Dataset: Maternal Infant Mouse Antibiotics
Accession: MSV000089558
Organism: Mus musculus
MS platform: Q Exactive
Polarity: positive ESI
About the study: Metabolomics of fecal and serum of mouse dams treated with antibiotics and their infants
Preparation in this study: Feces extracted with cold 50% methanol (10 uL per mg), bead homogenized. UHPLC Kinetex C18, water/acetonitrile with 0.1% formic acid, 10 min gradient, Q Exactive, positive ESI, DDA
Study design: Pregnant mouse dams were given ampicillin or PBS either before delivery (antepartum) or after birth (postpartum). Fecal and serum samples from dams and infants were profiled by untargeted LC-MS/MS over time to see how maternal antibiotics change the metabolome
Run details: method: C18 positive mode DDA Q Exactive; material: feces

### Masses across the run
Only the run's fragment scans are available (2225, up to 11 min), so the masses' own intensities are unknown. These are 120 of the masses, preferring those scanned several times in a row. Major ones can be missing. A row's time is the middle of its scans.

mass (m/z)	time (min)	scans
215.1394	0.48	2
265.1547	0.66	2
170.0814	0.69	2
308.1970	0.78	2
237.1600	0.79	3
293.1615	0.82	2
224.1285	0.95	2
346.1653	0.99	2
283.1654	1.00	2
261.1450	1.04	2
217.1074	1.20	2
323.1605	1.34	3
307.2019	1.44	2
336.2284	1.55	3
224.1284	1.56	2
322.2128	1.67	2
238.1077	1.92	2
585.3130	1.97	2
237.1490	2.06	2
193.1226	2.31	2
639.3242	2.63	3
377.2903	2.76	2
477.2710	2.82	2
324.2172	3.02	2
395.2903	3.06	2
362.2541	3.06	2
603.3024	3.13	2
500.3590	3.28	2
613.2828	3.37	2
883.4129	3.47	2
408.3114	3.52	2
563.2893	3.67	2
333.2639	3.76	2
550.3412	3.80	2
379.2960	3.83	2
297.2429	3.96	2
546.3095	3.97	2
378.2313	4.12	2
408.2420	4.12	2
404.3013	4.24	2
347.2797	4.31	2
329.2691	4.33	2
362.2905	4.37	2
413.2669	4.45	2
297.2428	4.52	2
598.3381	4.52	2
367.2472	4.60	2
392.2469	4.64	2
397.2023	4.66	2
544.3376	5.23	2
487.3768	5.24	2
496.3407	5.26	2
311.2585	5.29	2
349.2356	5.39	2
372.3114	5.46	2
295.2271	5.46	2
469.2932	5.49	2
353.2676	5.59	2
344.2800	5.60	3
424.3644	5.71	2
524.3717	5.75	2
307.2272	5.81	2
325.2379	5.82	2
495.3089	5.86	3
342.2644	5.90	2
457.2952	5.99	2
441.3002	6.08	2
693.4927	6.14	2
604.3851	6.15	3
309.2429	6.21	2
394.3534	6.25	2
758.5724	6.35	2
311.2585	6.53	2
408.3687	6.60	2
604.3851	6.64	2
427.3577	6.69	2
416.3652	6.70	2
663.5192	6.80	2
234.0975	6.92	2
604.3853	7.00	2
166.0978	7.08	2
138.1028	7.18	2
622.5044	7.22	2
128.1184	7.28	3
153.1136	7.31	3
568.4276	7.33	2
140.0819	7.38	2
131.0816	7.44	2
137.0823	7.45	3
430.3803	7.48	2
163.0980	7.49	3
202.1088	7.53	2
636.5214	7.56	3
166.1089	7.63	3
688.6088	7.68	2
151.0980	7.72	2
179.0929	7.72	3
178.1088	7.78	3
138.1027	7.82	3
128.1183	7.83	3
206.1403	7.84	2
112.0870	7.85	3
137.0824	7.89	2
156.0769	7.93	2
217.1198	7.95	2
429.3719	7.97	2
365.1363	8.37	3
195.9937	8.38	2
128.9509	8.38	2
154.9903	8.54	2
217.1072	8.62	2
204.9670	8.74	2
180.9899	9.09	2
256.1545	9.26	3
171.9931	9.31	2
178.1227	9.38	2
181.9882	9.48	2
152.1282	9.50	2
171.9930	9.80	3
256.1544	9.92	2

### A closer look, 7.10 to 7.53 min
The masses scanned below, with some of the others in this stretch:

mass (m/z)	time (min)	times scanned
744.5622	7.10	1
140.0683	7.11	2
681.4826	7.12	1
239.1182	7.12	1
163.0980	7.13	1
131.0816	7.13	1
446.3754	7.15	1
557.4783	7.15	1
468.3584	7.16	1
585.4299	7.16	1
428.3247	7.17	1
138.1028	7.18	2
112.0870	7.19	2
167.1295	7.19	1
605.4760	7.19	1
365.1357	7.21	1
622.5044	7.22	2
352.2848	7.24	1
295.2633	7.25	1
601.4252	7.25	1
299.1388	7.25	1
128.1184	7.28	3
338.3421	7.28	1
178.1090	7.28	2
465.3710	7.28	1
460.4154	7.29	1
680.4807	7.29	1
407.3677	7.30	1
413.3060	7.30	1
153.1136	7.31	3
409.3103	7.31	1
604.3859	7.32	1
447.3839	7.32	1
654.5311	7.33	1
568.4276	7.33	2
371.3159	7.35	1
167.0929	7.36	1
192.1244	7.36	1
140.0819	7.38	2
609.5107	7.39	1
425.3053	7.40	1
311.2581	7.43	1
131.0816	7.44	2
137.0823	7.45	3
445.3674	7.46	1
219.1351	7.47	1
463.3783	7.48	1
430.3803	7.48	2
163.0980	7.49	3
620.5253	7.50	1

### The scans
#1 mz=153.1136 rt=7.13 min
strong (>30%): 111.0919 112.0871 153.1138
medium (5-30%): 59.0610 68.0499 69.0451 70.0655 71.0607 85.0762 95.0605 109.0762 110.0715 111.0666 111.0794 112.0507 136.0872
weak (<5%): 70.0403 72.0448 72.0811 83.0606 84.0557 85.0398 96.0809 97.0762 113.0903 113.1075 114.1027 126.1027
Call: Ion formula C7H13N4+; adduct and structure open.
Peak assignments: 153.1138: C7H13N4+ precursor | 136.0872: C7H10N3+ (NH3 lost) | 112.0871: C5H10N3+ (C2H3N lost) | 111.0919: C6H11N2+ (CH2N2 lost) | 111.0666: C4H7N4+ (C3H6 lost) | 110.0715: C5H8N3+ (C2H5N lost) | 109.0762: C6H9N2+ (CH4N2 lost) | 95.0605: C5H7N2+ (C2H6N2 lost) | 85.0762: C4H9N2+ (C3H4N2 lost) | 83.0606: C4H7N2+ (C3H6N2 lost) | 71.0607: C3H7N2+ (C4H6N2 lost) | 70.0655: C4H8N+ (C3H5N3 lost) | 69.0451: C3H5N2+ (C4H8N2 lost) | 68.0499: C4H6N+ (C3H7N3 lost) | 59.0610: C2H7N2+ (C5H6N2 lost)

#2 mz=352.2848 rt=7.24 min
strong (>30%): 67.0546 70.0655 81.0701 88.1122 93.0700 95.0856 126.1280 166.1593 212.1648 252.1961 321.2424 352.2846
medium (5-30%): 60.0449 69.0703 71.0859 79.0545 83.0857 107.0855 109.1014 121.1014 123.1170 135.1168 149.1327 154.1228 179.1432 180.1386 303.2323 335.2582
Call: Ion formula C21H38NO3+; adduct and structure open.
Peak assignments: 352.2846: C21H38NO3+ precursor | 335.2582: C21H35O3+ (NH3 lost) | 321.2424: C20H33O3+ (CH5N lost) | 303.2323: C20H31O2+ | 252.1961: C15H26NO2+ | 212.1648: C12H22NO2+ | 180.1386: C11H18NO+ | 179.1432: C12H19O+ | 166.1593: C11H20N+ | 154.1228: C9H16NO+ | 149.1327: C11H17+ | 135.1168: C10H15+ | 126.1280: C8H16N+ | 123.1170: C9H15+ | 109.1014: C8H13+ | 107.0855: C8H11+ | 95.0856: C7H11+ | 93.0700: C7H9+ | 88.1122: C5H14N+ | 83.0857: C6H11+ | 81.0701: C6H9+ | 79.0545: C6H7+ | 71.0859: C5H11+ | 70.0655: C4H8N+ | 69.0703: C5H9+ | 67.0546: C5H7+ | 60.0449: C2H6NO+

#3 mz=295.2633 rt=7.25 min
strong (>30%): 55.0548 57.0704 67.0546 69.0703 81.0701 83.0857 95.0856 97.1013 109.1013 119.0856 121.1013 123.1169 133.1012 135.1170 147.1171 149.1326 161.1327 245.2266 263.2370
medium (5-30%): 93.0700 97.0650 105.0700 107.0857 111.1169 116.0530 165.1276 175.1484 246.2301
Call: A weak lead: FA 18:1;O methyl ester, C19H36O3, [M+H-H2O]+.
Peak assignments: 263.2370: C18H31O+ (CH4O lost) | 245.2266: C18H29+ | 165.1276: C11H17O+ | 161.1327: C12H17+ | 149.1326: C11H17+ | 147.1171: C11H15+ | 135.1170: C10H15+ | 133.1012: C10H13+ | 123.1169: C9H15+ | 119.0856: C9H11+ | 111.1169: C8H15+ | 109.1013: C8H13+ | 107.0857: C8H11+ | 105.0700: C8H9+ | 97.1013: C7H13+ | 97.0650: C6H9O+ | 95.0856: C7H11+ | 93.0700: C7H9+ | 83.0857: C6H11+ | 81.0701: C6H9+ | 69.0703: C5H9+ | 67.0546: C5H7+ | 57.0704: C4H9+ | 55.0548: C4H7+

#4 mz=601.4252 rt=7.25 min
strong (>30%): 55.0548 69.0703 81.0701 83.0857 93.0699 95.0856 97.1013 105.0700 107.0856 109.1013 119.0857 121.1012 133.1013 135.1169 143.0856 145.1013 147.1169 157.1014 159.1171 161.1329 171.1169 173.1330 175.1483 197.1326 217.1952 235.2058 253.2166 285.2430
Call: Ion formula C40H57O4+; adduct and structure open.
Peak assignments: 285.2430: C17H33O3+ | 253.2166: C16H29O2+ | 235.2058: C16H27O+ | 217.1952: C16H25+ | 197.1326: C15H17+ | 175.1483: C13H19+ | 173.1330: C13H17+ | 171.1169: C13H15+ | 161.1329: C12H17+ | 159.1171: C12H15+ | 157.1014: C12H13+ | 147.1169: C11H15+ | 145.1013: C11H13+ | 143.0856: C11H11+ | 135.1169: C10H15+ | 133.1013: C10H13+ | 119.0857: C9H11+ | 109.1013: C8H13+ | 107.0856: C8H11+ | 105.0700: C8H9+ | 97.1013: C7H13+ | 95.0856: C7H11+ | 93.0699: C7H9+ | 83.0857: C6H11+ | 81.0701: C6H9+ | 69.0703: C5H9+ | 55.0548: C4H7+

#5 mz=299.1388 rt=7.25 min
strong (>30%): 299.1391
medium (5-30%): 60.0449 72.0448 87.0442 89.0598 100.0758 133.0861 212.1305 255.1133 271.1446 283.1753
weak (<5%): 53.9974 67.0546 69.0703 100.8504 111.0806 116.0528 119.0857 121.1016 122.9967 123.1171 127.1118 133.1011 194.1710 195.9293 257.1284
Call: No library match. Formula: undetermined. Neutral losses: CO to 271.1446, C2H2O to 257.1284. Fragments with one fitting formula: 133.1011 C10H13+, 133.0861 C6H13O3+, 127.1118 C8H15O+, 123.1171 C9H15+, 119.0857 C9H11+, 111.0806 C7H11O+, 100.0758 C5H10NO+, 89.0598 C4H9O2+, 87.0442 C4H7O2+, 72.0448 C3H6NO+, 69.0703 C5H9+, 67.0546 C5H7+, 60.0449 C2H6NO+. Often a marker: 133.0861 (polyethylene glycol unit), 89.0598 (polyethylene glycol unit); isomers are possible.

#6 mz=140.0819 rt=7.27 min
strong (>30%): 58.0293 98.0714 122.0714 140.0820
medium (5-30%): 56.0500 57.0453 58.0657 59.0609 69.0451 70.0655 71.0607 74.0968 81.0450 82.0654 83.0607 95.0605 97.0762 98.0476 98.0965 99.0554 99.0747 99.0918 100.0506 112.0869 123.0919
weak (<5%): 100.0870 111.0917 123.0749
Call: Ion formula C6H10N3O+; adduct and structure open.
Peak assignments: 140.0820: C6H10N3O+ precursor | 122.0714: C6H8N3+ (H2O lost) | 112.0869: C5H10N3+ (CO lost) | 100.0506: C3H6N3O+ (C3H4 lost) | 99.0554: C4H7N2O+ (C2H3N lost) | 98.0714: C4H8N3+ (C2H2O lost) | 97.0762: C5H9N2+ (HNCO lost) | 95.0605: C5H7N2+ (CH3NO lost) | 83.0607: C4H7N2+ (C2H3NO lost) | 82.0654: C5H8N+ (CH2N2O lost) | 81.0450: C4H5N2+ (C2H5NO lost) | 71.0607: C3H7N2+ (C3H3NO lost) | 70.0655: C4H8N+ (C2H2N2O lost) | 69.0451: C3H5N2+ (C3H5NO lost) | 59.0609: C2H7N2+ (C4H3NO lost) | 58.0657: C3H8N+ (C3H2N2O lost) | 58.0293: C2H4NO+ (C4H6N2 lost) | 57.0453: C2H5N2+ (C4H5NO lost) | 56.0500: C3H6N+ (C3H4N2O lost)

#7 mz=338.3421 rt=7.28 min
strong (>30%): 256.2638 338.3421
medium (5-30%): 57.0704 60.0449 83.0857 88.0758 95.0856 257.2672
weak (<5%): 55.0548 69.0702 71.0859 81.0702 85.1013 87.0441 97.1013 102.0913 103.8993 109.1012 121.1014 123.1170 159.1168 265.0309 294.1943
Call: [M+H]+ of C22H43NO; probably N-cyclohexylhexadecanamide, CCCCCCCCCCCCCCCC(=O)NC1CCCCC1 or a near isomer. Class: Fatty Acyls.
Peak assignments: 338.3421: C22H44NO+ precursor | 256.2638: C16H34NO+ (C6H10 lost) | 95.0856: C7H11+ | 88.0758: C4H10NO+ | 83.0857: C6H11+ | 60.0449: C2H6NO+ | 57.0704: C4H9+ | 55.0548: C4H7+

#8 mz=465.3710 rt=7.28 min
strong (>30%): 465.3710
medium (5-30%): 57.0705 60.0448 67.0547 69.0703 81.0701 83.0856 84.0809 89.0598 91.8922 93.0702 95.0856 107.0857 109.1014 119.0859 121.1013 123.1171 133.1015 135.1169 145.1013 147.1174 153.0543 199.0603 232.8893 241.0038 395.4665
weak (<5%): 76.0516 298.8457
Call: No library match. Formula: undetermined. Fragments with one fitting formula: 147.1174 C11H15+, 145.1013 C11H13+, 135.1169 C10H15+, 133.1015 C10H13+, 123.1171 C9H15+, 119.0859 C9H11+, 109.1014 C8H13+, 107.0857 C8H11+, 95.0856 C7H11+, 93.0702 C7H9+, 89.0598 C4H9O2+, 84.0809 C5H10N+, 83.0856 C6H11+, 81.0701 C6H9+, 69.0703 C5H9+, 67.0547 C5H7+, 60.0448 C2H6NO+. Often a marker: 89.0598 (polyethylene glycol unit), 84.0809 (lysine or pipecolate immonium); isomers are possible.

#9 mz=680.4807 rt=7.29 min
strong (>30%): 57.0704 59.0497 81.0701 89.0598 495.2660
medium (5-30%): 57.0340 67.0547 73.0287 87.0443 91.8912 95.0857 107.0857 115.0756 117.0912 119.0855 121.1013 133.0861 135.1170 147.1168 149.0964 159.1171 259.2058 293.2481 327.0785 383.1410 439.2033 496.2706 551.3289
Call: Tentatively Tris(2,4-di-tert-butylphenyl)phosphate, CC(C)(C)c1ccc(OP(=O)(Oc2ccc(C(C)(C)C)cc2C(C)(C)C)Oc2ccc(C(C)(C)C)cc2C(C)(C)C)c(C(C)(C)C)c1 (C42H63O4P, [M+NH4]+). Class: Organic phosphoric acids and derivatives. A better scan would help confirm this.
Peak assignments: 551.3289: C34H48O4P+ | 495.2660: C30H40O4P+ | 439.2033: C26H32O4P+ | 383.1410: C22H24O4P+ | 327.0785: C18H16O4P+ | 259.2058: C18H27O+ | 159.1171: C12H15+ | 149.0964: C10H13O+ | 147.1168: C11H15+ | 135.1170: C10H15+ | 119.0855: C9H11+ | 107.0857: C8H11+ | 95.0857: C7H11+ | 81.0701: C6H9+ | 67.0547: C5H7+ | 59.0497: C3H7O+ | 57.0704: C4H9+ | 57.0340: C3H5O+
Structure candidates for C42H63O4P [M+NH4]+, most likely first: Tris(2,4-di-tert-butylphenyl)phosphate, CC(C)(C)c1ccc(OP(=O)(Oc2ccc(C(C)(C)C)cc2C(C)(C)C)Oc2ccc(C(C)(C)C)cc2C(C)(C)C)c(C(C)(C)C)c1, p=0.56 | tris(3,5-ditert-butylphenyl) phosphate, CC(C)(C)c1cc(OP(=O)(Oc2cc(C(C)(C)C)cc(C(C)(C)C)c2)Oc2cc(C(C)(C)C)cc(C(C)(C)C)c2)cc(C(C)(C)C)c1, p=0.05 | other, p=0.39

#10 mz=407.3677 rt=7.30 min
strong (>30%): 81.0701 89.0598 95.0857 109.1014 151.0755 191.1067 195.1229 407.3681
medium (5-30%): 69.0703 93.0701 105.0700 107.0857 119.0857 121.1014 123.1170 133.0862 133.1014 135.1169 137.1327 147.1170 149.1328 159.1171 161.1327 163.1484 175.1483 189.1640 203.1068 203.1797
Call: Ion formula probably C30H47+. Another ion of the same compound would help confirm this.
Peak assignments: 407.3681: C30H47+ precursor | 203.1797: C15H23+ | 189.1640: C14H21+ | 175.1483: C13H19+ | 163.1484: C12H19+ | 161.1327: C12H17+ | 159.1171: C12H15+ | 149.1328: C11H17+ | 147.1170: C11H15+ | 137.1327: C10H17+ | 135.1169: C10H15+ | 133.1014: C10H13+ | 123.1170: C9H15+ | 119.0857: C9H11+ | 109.1014: C8H13+ | 107.0857: C8H11+ | 105.0700: C8H9+ | 95.0857: C7H11+ | 93.0701: C7H9+ | 81.0701: C6H9+ | 69.0703: C5H9+

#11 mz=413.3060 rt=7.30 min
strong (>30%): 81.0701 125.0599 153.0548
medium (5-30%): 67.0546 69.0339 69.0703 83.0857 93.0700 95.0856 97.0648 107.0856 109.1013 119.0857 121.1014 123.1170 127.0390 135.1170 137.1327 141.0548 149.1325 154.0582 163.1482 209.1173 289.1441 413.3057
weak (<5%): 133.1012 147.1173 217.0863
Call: Ion C27H41O3+, likely [M+H]+ of C27H40O3; structure open. Class: Prenol lipids.
Peak assignments: 413.3057: C27H41O3+ precursor | 217.0863: C13H13O3+ | 209.1173: C12H17O3+ | 163.1482: C12H19+ | 153.0548: C8H9O3+ | 149.1325: C11H17+ | 147.1173: C11H15+ | 141.0548: C7H9O3+ | 137.1327: C10H17+ | 135.1170: C10H15+ | 133.1012: C10H13+ | 127.0390: C6H7O3+ | 125.0599: C7H9O2+ | 123.1170: C9H15+ | 119.0857: C9H11+ | 109.1013: C8H13+ | 107.0856: C8H11+ | 97.0648: C6H9O+ | 95.0856: C7H11+ | 93.0700: C7H9+ | 83.0857: C6H11+ | 81.0701: C6H9+ | 69.0703: C5H9+ | 69.0339: C4H5O+ | 67.0546: C5H7+

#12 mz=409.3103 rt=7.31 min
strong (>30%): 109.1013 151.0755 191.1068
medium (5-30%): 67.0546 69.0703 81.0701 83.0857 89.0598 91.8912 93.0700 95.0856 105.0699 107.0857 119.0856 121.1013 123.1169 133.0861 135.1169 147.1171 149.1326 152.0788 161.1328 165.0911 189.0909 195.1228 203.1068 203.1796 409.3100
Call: Ion formula C28H41O2+; adduct and structure open. Class: Prenol lipids.
Peak assignments: 409.3100: C28H41O2+ precursor | 203.1796: C15H23+ | 203.1068: C13H15O2+ | 191.1068: C12H15O2+ | 189.0909: C12H13O2+ | 165.0911: C10H13O2+ | 161.1328: C12H17+ | 151.0755: C9H11O2+ | 149.1326: C11H17+ | 147.1171: C11H15+ | 135.1169: C10H15+ | 123.1169: C9H15+ | 119.0856: C9H11+ | 109.1013: C8H13+ | 107.0857: C8H11+ | 105.0699: C8H9+ | 95.0856: C7H11+ | 93.0700: C7H9+ | 83.0857: C6H11+ | 81.0701: C6H9+ | 69.0703: C5H9+ | 67.0546: C5H7+

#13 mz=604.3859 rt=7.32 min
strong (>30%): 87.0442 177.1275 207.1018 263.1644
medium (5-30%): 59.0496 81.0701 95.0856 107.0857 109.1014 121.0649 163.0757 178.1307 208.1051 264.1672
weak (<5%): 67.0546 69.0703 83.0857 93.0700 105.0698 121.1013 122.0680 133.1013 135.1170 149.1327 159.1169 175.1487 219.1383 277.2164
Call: [M+NH4]+ of C34H50O8, probably Cc1cc(CCC(=O)OCCOCCOCCOC(=O)CCc2cc(C)c(O)c(C(C)(C)C)c2)cc(C(C)(C)C)c1O. Class: Benzene and substituted derivatives.
Peak assignments: 263.1644: C16H23O3+ | 219.1383: C14H19O2+ | 207.1018: C12H15O3+ | 177.1275: C12H17O+ | 163.0757: C10H11O2+ | 135.1170: C10H15+ | 133.1013: C10H13+ | 121.0649: C8H9O+ | 109.1014: C8H13+ | 107.0857: C8H11+ | 95.0856: C7H11+ | 93.0700: C7H9+ | 87.0442: C4H7O2+ | 81.0701: C6H9+ | 59.0496: C3H7O+
Structure candidates for C34H50O8 [M+NH4]+, most likely first: Cc1cc(CCC(=O)OCCOCCOCCOC(=O)CCc2cc(C)c(O)c(C(C)(C)C)c2)cc(C(C)(C)C)c1O, p=0.83 | other, p=0.17

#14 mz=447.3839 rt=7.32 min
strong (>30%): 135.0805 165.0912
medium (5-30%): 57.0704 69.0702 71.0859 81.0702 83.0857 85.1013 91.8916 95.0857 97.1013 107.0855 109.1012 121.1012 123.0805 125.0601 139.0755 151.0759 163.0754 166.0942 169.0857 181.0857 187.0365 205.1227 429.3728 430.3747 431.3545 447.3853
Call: Ion formula C29H51O3+; adduct and structure open. A better scan would help confirm this.
Peak assignments: 447.3853: C29H51O3+ precursor | 429.3728: C29H49O2+ (H2O lost) | 205.1227: C13H17O2+ | 181.0857: C10H13O3+ | 169.0857: C9H13O3+ | 165.0912: C10H13O2+ | 163.0754: C10H11O2+ | 151.0759: C9H11O2+ | 139.0755: C8H11O2+ | 135.0805: C9H11O+ | 125.0601: C7H9O2+ | 123.0805: C8H11O+ | 109.1012: C8H13+ | 107.0855: C8H11+ | 97.1013: C7H13+ | 95.0857: C7H11+ | 85.1013: C6H13+ | 83.0857: C6H11+ | 81.0702: C6H9+ | 71.0859: C5H11+ | 69.0702: C5H9+ | 57.0704: C4H9+

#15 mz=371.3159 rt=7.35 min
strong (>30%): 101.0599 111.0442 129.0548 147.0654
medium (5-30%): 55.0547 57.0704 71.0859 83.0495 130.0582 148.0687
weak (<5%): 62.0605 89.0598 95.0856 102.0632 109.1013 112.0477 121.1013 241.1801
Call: [M+H]+, C22H42O4, CCCCC(CC)COC(=O)CCCCC(=O)OCC(CC)CCCC, Di(2-ethylhexyl) adipate [level 2].
Peak assignments: 147.0654: C6H11O4+ | 129.0548: C6H9O3+ | 111.0442: C6H7O2+ | 101.0599: C5H9O2+ | 83.0495: C5H7O+ | 71.0859: C5H11+ | 57.0704: C4H9+ | 55.0547: C4H7+

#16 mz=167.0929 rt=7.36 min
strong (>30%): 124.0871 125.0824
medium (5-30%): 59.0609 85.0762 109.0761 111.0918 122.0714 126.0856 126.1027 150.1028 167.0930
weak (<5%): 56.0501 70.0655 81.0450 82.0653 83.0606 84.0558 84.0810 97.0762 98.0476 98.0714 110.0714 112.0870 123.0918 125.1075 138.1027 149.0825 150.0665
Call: Ion formula C7H11N4O+; adduct and structure open. Class: Organonitrogen compounds.
Peak assignments: 167.0930: C7H11N4O+ precursor | 125.0824: C5H9N4+ (C2H2O lost) | 124.0871: C6H10N3+ (HNCO lost) | 122.0714: C6H8N3+ (CH3NO lost) | 111.0918: C6H11N2+ (CN2O lost) | 109.0761: C6H9N2+ (CH2N2O lost) | 85.0762: C4H9N2+ (C3H2N2O lost) | 83.0606: C4H7N2+ (C3H4N2O lost) | 59.0609: C2H7N2+

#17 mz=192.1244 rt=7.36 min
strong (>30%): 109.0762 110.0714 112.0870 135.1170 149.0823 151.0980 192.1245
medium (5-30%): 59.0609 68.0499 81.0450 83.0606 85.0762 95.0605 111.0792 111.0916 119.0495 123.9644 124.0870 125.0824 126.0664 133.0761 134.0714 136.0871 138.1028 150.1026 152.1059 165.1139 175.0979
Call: Ion formula C9H14N5+; adduct and structure open.
Peak assignments: 192.1245: C9H14N5+ precursor | 175.0979: C9H11N4+ (NH3 lost) | 165.1139: C8H13N4+ (HCN lost) | 152.1059: C7H12N4+• | 151.0980: C7H11N4+ (C2H3N lost) | 150.1026: C8H12N3+ (CH2N2 lost) | 149.0823: C7H9N4+ (C2H5N lost) | 138.1028: C7H12N3+ (C2H2N2 lost) | 136.0871: C7H10N3+ (C2H4N2 lost) | 134.0714: C7H8N3+ (C2H6N2 lost) | 133.0761: C8H9N2+ (CH5N3 lost) | 125.0824: C5H9N4+ (C4H5N lost) | 124.0870: C6H10N3+ (C3H4N2 lost) | 112.0870: C5H10N3+ (C4H4N2 lost) | 111.0916: C6H11N2+ (C3H3N3 lost) | 110.0714: C5H8N3+ (C4H6N2 lost) | 109.0762: C6H9N2+ (C3H5N3 lost) | 95.0605: C5H7N2+ (C4H7N3 lost) | 85.0762: C4H9N2+ | 83.0606: C4H7N2+ | 81.0450: C4H5N2+ | 68.0499: C4H6N+ | 59.0609: C2H7N2+

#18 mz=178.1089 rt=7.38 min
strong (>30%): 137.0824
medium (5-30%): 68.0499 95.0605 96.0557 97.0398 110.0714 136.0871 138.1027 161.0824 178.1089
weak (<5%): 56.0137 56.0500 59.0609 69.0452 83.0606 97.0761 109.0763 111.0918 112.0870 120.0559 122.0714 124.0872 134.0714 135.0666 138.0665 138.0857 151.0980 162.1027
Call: Ion formula C8H12N5+; adduct and structure open.
Peak assignments: 178.1089: C8H12N5+ precursor | 161.0824: C8H9N4+ (NH3 lost) | 138.1027: C7H12N3+ (CN2 lost) | 137.0824: C6H9N4+ (C2H3N lost) | 136.0871: C7H10N3+ (CH2N2 lost) | 120.0559: C6H6N3+ (C2H6N2 lost) | 110.0714: C5H8N3+ (C3H4N2 lost) | 96.0557: C4H6N3+ (C4H6N2 lost) | 95.0605: C5H7N2+ (C3H5N3 lost) | 68.0499: C4H6N+

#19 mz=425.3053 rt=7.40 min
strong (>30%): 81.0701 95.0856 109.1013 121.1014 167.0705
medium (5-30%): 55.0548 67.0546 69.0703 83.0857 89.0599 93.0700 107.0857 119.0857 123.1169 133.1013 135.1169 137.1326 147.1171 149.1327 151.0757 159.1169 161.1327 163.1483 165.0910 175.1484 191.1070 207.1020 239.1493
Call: Ion formula C28H41O3+; adduct and structure open. Class: Prenol lipids.
Peak assignments: 207.1020: C12H15O3+ | 191.1070: C12H15O2+ | 175.1484: C13H19+ | 167.0705: C9H11O3+ | 165.0910: C10H13O2+ | 163.1483: C12H19+ | 161.1327: C12H17+ | 159.1169: C12H15+ | 151.0757: C9H11O2+ | 149.1327: C11H17+ | 147.1171: C11H15+ | 137.1326: C10H17+ | 135.1169: C10H15+ | 133.1013: C10H13+ | 123.1169: C9H15+ | 119.0857: C9H11+ | 109.1013: C8H13+ | 107.0857: C8H11+ | 95.0856: C7H11+ | 93.0700: C7H9+ | 83.0857: C6H11+ | 81.0701: C6H9+ | 69.0703: C5H9+ | 67.0546: C5H7+ | 55.0548: C4H7+

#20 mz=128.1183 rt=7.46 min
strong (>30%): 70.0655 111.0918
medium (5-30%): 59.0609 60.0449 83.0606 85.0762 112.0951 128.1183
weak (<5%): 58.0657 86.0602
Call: Ion formula C6H14N3+; adduct and structure open.
Peak assignments: 128.1183: C6H14N3+ precursor | 111.0918: C6H11N2+ (NH3 lost) | 85.0762: C4H9N2+ (C2H5N lost) | 83.0606: C4H7N2+ (C2H7N lost) | 70.0655: C4H8N+ (C2H6N2 lost) | 59.0609: C2H7N2+ (C4H7N lost)
Structure candidates for C6H13N3 [M+H]+, most likely first: 2-(2-methyl-4,5-dihydroimidazol-1-yl)ethanamine, CC1=NCCN1CCN, p=0.10 | other, p=0.90

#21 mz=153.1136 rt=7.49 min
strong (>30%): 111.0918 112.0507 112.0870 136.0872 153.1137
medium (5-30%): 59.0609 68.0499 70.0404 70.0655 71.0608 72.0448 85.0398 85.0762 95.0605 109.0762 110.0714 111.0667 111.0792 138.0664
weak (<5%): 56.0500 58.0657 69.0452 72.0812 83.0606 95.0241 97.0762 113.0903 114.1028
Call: Ion formula C7H13N4+; adduct and structure open.
Peak assignments: 153.1137: C7H13N4+ precursor | 136.0872: C7H10N3+ (NH3 lost) | 112.0870: C5H10N3+ (C2H3N lost) | 111.0918: C6H11N2+ (CH2N2 lost) | 111.0667: C4H7N4+ (C3H6 lost) | 110.0714: C5H8N3+ (C2H5N lost) | 109.0762: C6H9N2+ (CH4N2 lost) | 97.0762: C5H9N2+ (C2H4N2 lost) | 95.0605: C5H7N2+ (C2H6N2 lost) | 85.0762: C4H9N2+ (C3H4N2 lost) | 83.0606: C4H7N2+ (C3H6N2 lost) | 71.0608: C3H7N2+ (C4H6N2 lost) | 70.0655: C4H8N+ (C3H5N3 lost) | 68.0499: C4H6N+ (C3H7N3 lost) | 59.0609: C2H7N2+ (C5H6N2 lost)

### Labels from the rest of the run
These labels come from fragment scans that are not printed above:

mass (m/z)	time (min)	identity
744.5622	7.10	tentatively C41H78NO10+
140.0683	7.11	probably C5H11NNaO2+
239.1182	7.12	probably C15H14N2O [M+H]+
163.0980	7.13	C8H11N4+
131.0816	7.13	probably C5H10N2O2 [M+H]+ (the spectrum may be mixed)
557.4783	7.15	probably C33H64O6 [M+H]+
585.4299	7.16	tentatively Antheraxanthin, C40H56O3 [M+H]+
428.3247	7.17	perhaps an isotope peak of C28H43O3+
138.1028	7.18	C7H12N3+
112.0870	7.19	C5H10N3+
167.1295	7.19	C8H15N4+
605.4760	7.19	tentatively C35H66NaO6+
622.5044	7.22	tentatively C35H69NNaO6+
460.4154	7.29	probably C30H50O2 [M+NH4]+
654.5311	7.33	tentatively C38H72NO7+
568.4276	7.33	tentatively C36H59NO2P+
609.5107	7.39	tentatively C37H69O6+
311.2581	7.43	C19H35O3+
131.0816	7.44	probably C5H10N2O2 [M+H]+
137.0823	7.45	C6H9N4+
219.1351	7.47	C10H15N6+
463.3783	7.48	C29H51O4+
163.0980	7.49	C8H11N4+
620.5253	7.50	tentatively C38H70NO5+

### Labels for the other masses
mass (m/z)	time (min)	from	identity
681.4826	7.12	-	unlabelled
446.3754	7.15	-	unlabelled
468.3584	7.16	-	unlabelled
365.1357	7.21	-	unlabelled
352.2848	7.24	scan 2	C21H38NO3+
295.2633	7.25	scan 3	tentatively FA 18:1;O methyl ester, C19H36O3 [M+H-H2O]+
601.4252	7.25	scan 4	C40H57O4+
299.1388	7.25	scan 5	unlabelled
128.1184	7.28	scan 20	C6H14N3+
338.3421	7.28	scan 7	likely N-cyclohexylhexadecanamide or an isomer, C22H43NO [M+H]+, usually a lab contaminant
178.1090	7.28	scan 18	C8H12N5+
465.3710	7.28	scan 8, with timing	probably [M+Na]+ of the molecule that gives 460.4154 (C30H50O2)
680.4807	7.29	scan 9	tentatively Tris(2,4-di-tert-butylphenyl)phosphate, C42H63O4P [M+NH4]+, usually a lab contaminant
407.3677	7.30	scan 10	tentatively C30H47+
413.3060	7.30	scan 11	probably C27H40O3 [M+H]+
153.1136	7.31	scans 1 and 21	C7H13N4+
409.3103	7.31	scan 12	C28H41O2+
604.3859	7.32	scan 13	likely Cc1cc(CCC(=O)OCCOCCOCCOC(=O)CCc2cc(C)c(O)c(C(C)(C)C)c2)cc(C(C)(C)C)c1O, C34H50O8 [M+NH4]+, usually a lab contaminant
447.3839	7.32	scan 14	probably C29H51O3+
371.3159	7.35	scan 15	putatively Di(2-ethylhexyl) adipate, C22H42O4 [M+H]+, usually a lab contaminant
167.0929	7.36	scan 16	C7H11N4O+
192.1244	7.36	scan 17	C9H14N5+
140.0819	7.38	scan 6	C6H10N3O+
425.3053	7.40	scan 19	C28H41O3+
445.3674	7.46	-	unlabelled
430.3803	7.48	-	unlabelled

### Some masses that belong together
- At 7.29 min, 2 masses probably come from one molecule, C30H50O2: 460.4154 [M+NH4]+ and 465.3710 [M+Na]+.